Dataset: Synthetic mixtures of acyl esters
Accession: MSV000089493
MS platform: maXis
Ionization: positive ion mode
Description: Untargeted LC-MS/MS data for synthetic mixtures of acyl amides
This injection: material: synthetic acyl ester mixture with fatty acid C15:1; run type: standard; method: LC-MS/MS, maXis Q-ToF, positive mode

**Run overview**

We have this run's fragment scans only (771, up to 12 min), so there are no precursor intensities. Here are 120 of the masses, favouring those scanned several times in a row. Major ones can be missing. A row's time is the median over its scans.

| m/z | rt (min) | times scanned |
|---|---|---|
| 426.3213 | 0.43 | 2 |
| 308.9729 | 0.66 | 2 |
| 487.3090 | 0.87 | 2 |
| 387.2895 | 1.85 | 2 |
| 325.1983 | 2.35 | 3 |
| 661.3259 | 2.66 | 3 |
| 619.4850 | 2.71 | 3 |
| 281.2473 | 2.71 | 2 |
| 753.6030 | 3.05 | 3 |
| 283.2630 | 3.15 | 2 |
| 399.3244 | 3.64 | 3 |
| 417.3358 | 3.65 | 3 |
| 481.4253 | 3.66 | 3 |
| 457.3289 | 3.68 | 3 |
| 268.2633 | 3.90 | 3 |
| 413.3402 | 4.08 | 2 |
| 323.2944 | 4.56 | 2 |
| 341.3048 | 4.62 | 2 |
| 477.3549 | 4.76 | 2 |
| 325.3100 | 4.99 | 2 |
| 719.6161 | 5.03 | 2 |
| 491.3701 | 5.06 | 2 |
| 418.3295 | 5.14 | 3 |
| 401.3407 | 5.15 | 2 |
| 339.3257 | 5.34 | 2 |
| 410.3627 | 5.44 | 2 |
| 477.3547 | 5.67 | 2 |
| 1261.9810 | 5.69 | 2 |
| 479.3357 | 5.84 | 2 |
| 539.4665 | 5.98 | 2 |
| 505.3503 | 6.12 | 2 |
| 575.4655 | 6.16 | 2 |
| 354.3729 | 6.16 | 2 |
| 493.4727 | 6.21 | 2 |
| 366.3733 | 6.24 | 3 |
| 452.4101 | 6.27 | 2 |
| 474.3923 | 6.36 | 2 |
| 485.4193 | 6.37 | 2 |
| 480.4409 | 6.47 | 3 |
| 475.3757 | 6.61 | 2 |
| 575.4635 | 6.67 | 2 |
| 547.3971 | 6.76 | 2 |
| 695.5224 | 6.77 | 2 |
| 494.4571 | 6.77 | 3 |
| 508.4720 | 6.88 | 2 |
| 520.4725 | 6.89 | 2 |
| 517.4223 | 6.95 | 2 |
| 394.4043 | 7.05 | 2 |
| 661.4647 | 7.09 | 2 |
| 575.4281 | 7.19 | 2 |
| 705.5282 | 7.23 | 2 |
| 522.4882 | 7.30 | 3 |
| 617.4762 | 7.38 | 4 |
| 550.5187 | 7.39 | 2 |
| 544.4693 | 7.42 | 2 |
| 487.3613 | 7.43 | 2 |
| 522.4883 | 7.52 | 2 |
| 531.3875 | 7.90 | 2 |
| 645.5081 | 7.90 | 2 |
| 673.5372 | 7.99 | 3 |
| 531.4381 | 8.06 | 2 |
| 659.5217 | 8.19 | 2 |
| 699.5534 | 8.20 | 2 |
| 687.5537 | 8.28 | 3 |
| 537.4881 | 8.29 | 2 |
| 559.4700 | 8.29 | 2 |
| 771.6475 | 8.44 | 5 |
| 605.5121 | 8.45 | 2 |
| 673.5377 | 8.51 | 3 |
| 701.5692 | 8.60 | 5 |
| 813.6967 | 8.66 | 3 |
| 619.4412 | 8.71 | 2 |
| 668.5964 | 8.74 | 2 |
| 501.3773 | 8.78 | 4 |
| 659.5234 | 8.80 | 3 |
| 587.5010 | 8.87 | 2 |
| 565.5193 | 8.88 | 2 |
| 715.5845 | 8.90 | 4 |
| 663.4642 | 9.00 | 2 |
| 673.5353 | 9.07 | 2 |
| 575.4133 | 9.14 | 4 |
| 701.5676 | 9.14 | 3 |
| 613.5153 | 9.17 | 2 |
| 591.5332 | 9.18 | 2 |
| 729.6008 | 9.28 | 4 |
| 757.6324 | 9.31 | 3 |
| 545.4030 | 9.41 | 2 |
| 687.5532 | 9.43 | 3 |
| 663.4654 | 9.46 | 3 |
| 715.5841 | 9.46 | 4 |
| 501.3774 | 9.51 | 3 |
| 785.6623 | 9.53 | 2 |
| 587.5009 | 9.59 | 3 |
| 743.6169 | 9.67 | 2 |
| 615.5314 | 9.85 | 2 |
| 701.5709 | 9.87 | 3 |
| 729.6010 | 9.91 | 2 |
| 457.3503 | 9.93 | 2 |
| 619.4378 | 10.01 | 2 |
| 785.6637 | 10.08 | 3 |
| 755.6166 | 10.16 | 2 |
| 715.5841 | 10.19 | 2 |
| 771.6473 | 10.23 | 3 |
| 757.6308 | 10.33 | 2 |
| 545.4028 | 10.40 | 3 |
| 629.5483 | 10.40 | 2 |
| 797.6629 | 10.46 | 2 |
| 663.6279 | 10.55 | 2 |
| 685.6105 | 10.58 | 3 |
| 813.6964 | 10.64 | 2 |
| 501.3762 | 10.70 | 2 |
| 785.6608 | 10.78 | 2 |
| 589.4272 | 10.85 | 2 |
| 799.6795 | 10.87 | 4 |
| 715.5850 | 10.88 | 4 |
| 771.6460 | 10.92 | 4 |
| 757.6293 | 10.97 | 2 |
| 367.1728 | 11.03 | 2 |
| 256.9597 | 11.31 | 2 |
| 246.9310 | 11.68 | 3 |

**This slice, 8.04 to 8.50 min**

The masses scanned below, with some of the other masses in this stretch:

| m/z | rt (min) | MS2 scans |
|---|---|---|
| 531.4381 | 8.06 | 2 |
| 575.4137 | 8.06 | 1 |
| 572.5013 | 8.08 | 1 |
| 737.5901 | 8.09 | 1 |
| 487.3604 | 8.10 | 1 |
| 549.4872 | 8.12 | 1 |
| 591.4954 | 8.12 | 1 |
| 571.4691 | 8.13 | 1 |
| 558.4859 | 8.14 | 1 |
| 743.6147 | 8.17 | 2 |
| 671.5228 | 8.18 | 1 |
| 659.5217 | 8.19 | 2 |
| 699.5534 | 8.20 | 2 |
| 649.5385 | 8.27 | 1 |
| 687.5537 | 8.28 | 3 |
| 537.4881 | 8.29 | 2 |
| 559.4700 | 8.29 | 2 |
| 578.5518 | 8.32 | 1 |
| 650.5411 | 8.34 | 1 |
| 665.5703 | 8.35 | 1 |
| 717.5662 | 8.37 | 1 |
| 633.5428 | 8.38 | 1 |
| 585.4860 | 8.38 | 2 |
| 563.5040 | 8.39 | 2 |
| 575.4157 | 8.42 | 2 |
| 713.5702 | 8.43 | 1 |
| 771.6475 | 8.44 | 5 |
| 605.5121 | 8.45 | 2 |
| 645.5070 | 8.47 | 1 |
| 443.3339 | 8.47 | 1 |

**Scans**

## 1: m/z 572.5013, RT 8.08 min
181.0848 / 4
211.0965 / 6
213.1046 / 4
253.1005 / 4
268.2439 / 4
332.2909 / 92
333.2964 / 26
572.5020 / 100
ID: Ion formula probably C35H67NNaO3+. Another ion of the same compound would help confirm this. Estimated probability 0.64.
Peak formulas, by exact mass: 572.5020 = precursor; 332.2909 = C20H39NNaO+; 181.0848 = C10H13O3+

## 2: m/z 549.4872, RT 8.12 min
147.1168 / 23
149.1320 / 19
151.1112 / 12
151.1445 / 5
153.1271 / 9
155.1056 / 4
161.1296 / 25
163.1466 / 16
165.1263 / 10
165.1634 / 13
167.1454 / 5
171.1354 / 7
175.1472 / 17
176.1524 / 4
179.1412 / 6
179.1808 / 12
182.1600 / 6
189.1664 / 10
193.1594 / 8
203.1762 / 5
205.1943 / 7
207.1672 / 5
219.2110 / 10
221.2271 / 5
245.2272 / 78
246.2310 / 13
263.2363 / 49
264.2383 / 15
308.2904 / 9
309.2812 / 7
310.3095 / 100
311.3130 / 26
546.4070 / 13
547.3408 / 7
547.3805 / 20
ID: Small ions: 165.1634 C12H21+, 165.1263 C11H17O+, 153.1271 C10H17O+, 151.1112 C10H15O+, 149.1320 C11H17+.

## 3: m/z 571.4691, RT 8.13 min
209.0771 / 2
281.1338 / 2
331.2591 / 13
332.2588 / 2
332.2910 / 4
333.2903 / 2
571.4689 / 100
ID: Likely formula C35H64O4 ([M+Na]+, ion C35H64NaO4+). Estimated probability 0.86. Likely class: Fatty Acyls. Another ion of the same compound would help confirm this.
Peak formulas, by exact mass: 571.4689 = precursor; 331.2591 = C20H36NaO2+; 209.0771 = C9H14NaO4+

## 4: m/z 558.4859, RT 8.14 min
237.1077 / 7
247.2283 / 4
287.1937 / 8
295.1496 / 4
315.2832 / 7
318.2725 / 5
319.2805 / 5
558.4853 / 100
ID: Ion formula probably C34H65NNaO3+. Another ion of the same compound would help confirm this.

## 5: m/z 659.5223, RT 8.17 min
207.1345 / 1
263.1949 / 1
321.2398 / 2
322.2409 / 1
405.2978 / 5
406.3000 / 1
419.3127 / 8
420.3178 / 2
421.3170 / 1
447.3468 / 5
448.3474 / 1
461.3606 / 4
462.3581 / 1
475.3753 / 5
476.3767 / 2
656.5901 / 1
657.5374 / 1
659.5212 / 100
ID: Ion formula probably C39H72NaO6+. This scan alone may not settle the call. Estimated probability 0.80.
Peak formulas, by exact mass: 659.5212 = precursor; 461.3606 = C29H49O4+; 405.2978 = C25H41O4+; 321.2398 = C18H34NaO3+; 207.1345 = C11H20NaO2+

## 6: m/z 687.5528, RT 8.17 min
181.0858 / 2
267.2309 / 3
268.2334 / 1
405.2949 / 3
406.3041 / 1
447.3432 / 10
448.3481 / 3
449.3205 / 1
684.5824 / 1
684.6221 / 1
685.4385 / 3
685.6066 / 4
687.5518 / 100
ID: Ion formula probably C41H76NaO6+. This scan alone may not settle the call. Estimated probability 0.71.
Peak formulas, by exact mass: 687.5518 = precursor; 449.3205 = C25H46NaO5+; 447.3432 = C26H48NaO4+; 405.2949 = C23H42NaO4+; 267.2309 = C17H31O2+; 181.0858 = C10H13O3+

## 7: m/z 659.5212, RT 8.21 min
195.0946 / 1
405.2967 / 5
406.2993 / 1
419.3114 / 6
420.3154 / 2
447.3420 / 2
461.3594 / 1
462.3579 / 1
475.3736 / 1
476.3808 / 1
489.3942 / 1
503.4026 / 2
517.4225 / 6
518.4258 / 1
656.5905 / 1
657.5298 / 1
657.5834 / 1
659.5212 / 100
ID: Ion formula probably C39H72NaO6+. This scan alone may not settle the call. Estimated probability 0.79.
Peak formulas, by exact mass: 659.5212 = precursor; 517.4225 = C33H57O4+; 475.3736 = C28H52NaO4+; 447.3420 = C26H48NaO4+; 419.3114 = C24H44NaO4+; 405.2967 = C23H42NaO4+

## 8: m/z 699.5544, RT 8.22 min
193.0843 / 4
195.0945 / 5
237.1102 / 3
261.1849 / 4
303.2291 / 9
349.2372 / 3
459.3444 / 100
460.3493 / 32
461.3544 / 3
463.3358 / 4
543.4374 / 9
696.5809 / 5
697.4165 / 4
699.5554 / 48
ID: Ion formula probably C42H76NaO6+.
Peak formulas, by exact mass: 699.5554 = precursor; 459.3444 = C29H47O4+; 303.2291 = C18H32NaO2+

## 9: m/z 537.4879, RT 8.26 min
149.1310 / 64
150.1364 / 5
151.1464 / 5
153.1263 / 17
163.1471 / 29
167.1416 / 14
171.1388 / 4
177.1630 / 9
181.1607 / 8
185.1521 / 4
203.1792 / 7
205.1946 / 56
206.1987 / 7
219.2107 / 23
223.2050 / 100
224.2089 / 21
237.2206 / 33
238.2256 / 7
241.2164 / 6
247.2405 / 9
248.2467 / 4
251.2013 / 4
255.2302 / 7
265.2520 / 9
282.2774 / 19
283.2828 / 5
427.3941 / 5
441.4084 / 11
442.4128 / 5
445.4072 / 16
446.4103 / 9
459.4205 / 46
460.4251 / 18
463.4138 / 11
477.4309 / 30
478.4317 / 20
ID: Composition C34H65O4+; not identified further. Estimated probability 1.00.
Peak formulas, by exact mass: 463.4138 = C30H55O3+; 441.4084 = C31H53O+; 265.2520 = C18H33O+; 255.2302 = C16H31O2+; 247.2405 = C18H31+; 237.2206 = C16H29O+; 223.2050 = C15H27O+; 219.2107 = C16H27+; 205.1946 = C15H25+; 203.1792 = C15H23+; 177.1630 = C13H21+; 167.1416 = C11H19O+; 163.1471 = C12H19+; 153.1263 = C10H17O+; 149.1310 = C11H17+

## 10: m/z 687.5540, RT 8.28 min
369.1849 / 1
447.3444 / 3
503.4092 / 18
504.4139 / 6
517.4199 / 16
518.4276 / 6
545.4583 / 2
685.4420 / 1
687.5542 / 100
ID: Ion formula probably C41H76NaO6+. This scan alone may not settle the call. Estimated probability 0.71.
Peak formulas, by exact mass: 687.5542 = precursor; 517.4199 = C31H58NaO4+; 447.3444 = C28H47O4+

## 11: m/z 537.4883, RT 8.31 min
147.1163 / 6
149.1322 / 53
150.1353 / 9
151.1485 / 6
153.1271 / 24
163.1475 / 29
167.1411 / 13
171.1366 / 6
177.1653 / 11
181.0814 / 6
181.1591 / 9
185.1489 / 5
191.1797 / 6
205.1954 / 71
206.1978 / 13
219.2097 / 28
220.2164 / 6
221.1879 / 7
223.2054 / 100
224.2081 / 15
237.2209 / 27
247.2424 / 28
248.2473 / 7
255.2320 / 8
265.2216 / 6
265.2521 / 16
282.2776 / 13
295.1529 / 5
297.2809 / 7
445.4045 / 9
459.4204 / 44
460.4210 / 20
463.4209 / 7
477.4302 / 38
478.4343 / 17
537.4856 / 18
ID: Composition C34H65O4+; not identified further.

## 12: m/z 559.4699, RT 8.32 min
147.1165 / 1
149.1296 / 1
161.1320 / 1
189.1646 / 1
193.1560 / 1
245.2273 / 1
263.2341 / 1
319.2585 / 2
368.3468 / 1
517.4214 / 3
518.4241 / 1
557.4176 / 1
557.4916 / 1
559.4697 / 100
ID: Ion formula probably C34H64NaO4+. Estimated probability 0.78.
Chance of each structure for C34H64O4 [M+Na]+: FAHFA 34:1, CCCCCCC=CCCCCCCCC(=O)OC(CCCCCCCCC)CCCCCCCC(=O)O (0.08); 12-hydroxy stearic acid-C16:1, CCCCCCC=CCCCCCCCC(=O)OC(CCCCCC)CCCCCCCCCCC(=O)O (0.08); 13-(9Z-hexadecenoyloxy)-octadecanoate, CCCCCCC=CCCCCCCCC(=O)OC(CCCCC)CCCCCCCCCCCC(=O)O (0.07); 5-(9Z-hexadecenoyloxy)-octadecanoate, CCCCCCC=CCCCCCCCC(=O)OC(CCCCCCCCCCCCC)CCCC(=O)O (0.06); 16-[(Z)-octadec-9-enoyl]oxyhexadecanoic acid, CCCCCCCCC=CCCCCCCCC(=O)OCCCCCCCCCCCCCCCC(=O)O (0.05); other (0.66)
Peak formulas, by exact mass: 559.4697 = precursor; 517.4214 = C31H58NaO4+; 319.2585 = C19H36NaO2+; 263.2341 = C16H32NaO+; 193.1560 = C11H22NaO+; 161.1320 = C12H17+; 147.1165 = C11H15+

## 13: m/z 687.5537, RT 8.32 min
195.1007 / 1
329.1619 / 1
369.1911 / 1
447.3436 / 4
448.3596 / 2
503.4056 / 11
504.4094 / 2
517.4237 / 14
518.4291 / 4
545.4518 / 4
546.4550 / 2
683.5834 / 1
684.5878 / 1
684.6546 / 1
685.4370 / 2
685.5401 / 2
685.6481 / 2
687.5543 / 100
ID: Ion formula probably C41H76NaO6+. This scan alone may not settle the call. Estimated probability 0.71.
Peak formulas, by exact mass: 687.5543 = precursor; 545.4518 = C33H62NaO4+; 517.4237 = C33H57O4+; 503.4056 = C30H56NaO4+; 195.1007 = C11H15O3+

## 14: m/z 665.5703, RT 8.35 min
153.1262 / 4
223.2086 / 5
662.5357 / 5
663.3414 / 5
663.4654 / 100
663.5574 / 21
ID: Ion formula probably C41H77O6+. Another ion of the same compound would help confirm this. Much of the strong signal is not assigned to this ion.

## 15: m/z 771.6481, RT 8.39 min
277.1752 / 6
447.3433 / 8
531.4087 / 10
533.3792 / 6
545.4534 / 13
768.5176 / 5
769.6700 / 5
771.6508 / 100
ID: Ion formula probably C49H87O6+. This scan alone may not settle the call.

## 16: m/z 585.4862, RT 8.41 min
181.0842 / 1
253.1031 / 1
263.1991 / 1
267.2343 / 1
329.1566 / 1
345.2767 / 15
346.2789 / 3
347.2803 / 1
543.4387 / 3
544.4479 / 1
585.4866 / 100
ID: Tentative formulas, best first: C38H65O4+, score 0.15.

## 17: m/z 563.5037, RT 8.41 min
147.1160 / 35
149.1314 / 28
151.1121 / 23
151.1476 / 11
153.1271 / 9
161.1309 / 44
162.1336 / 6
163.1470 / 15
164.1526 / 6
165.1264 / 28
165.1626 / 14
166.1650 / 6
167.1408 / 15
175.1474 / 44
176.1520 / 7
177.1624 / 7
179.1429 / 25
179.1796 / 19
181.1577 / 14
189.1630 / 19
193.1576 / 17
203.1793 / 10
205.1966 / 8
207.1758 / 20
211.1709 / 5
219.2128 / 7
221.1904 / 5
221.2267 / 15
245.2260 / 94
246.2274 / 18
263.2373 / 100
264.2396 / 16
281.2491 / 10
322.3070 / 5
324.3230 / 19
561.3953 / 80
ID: *OC(CC=CCCCCCCCC(=O)O)CCCCCC with * = one 18:1 acyl chain, C36H66O4, [M+H]+ (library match).
Peak formulas, by exact mass: 245.2260 = C18H29+; 203.1793 = C15H23+; 193.1576 = C13H21O+; 189.1630 = C14H21+; 181.1577 = C12H21O+; 179.1796 = C13H23+; 179.1429 = C12H19O+; 177.1624 = C13H21+; 175.1474 = C13H19+; 165.1626 = C12H21+; 165.1264 = C11H17O+; 163.1470 = C12H19+; 161.1309 = C12H17+; 153.1271 = C10H17O+; 151.1476 = C11H19+; 151.1121 = C10H15O+; 149.1314 = C11H17+; 147.1160 = C11H15+

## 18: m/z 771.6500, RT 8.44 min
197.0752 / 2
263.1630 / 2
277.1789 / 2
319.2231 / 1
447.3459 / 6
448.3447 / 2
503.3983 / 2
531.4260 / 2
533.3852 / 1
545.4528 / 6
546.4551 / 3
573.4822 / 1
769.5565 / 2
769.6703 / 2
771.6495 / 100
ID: Likely formula C49H86O6 ([M+H]+, ion C49H87O6+).

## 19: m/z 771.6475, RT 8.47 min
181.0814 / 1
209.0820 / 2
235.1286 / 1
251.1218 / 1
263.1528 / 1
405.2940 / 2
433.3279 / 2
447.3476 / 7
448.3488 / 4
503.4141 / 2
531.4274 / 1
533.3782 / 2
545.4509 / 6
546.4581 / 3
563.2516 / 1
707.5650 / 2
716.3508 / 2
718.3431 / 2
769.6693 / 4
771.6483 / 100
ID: Ion formula probably C49H87O6+. This scan alone may not settle the call.

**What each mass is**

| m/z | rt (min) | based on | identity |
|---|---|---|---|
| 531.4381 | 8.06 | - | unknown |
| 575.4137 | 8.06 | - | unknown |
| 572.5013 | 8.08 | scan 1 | tentatively C35H67NNaO3+ |
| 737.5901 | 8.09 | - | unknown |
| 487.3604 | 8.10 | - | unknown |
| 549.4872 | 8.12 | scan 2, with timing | probably [M+H]+ of the molecule that gives 571.4691 (C35H64O4) |
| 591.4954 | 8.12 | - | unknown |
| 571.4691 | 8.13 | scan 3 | probably C35H64O4 [M+Na]+ |
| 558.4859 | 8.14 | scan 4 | tentatively C34H65NNaO3+ |
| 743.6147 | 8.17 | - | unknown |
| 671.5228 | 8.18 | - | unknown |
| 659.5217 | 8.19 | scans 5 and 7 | tentatively C39H72NaO6+ |
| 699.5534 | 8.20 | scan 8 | tentatively C42H76NaO6+ |
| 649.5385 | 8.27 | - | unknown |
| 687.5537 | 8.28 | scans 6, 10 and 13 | tentatively C41H76NaO6+ |
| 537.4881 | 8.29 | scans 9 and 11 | C34H65O4+ |
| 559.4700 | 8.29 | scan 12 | tentatively C34H64NaO4+ |
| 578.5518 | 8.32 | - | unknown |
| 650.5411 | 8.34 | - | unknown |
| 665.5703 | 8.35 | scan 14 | tentatively C41H77O6+ (the spectrum may be mixed) |
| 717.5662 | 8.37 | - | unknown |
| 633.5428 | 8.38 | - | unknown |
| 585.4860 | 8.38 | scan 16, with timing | probably [M+Na]+ of the molecule that gives 563.5040 (C36H66O4) |
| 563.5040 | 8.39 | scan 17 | probably C36H66O4 [M+H]+ |
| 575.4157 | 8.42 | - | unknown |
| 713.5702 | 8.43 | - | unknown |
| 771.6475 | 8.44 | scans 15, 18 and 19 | probably C49H86O6 [M+H]+ |
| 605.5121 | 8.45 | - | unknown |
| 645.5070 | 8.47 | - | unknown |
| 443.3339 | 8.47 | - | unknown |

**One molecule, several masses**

- At 8.13 min, 2 masses probably come from one molecule, C35H64O4: 571.4691 [M+Na]+ and 549.4872 [M+H]+.
- At 8.39 min, 2 masses probably come from one molecule, C36H66O4: 563.5040 [M+H]+ and 585.4860 [M+Na]+.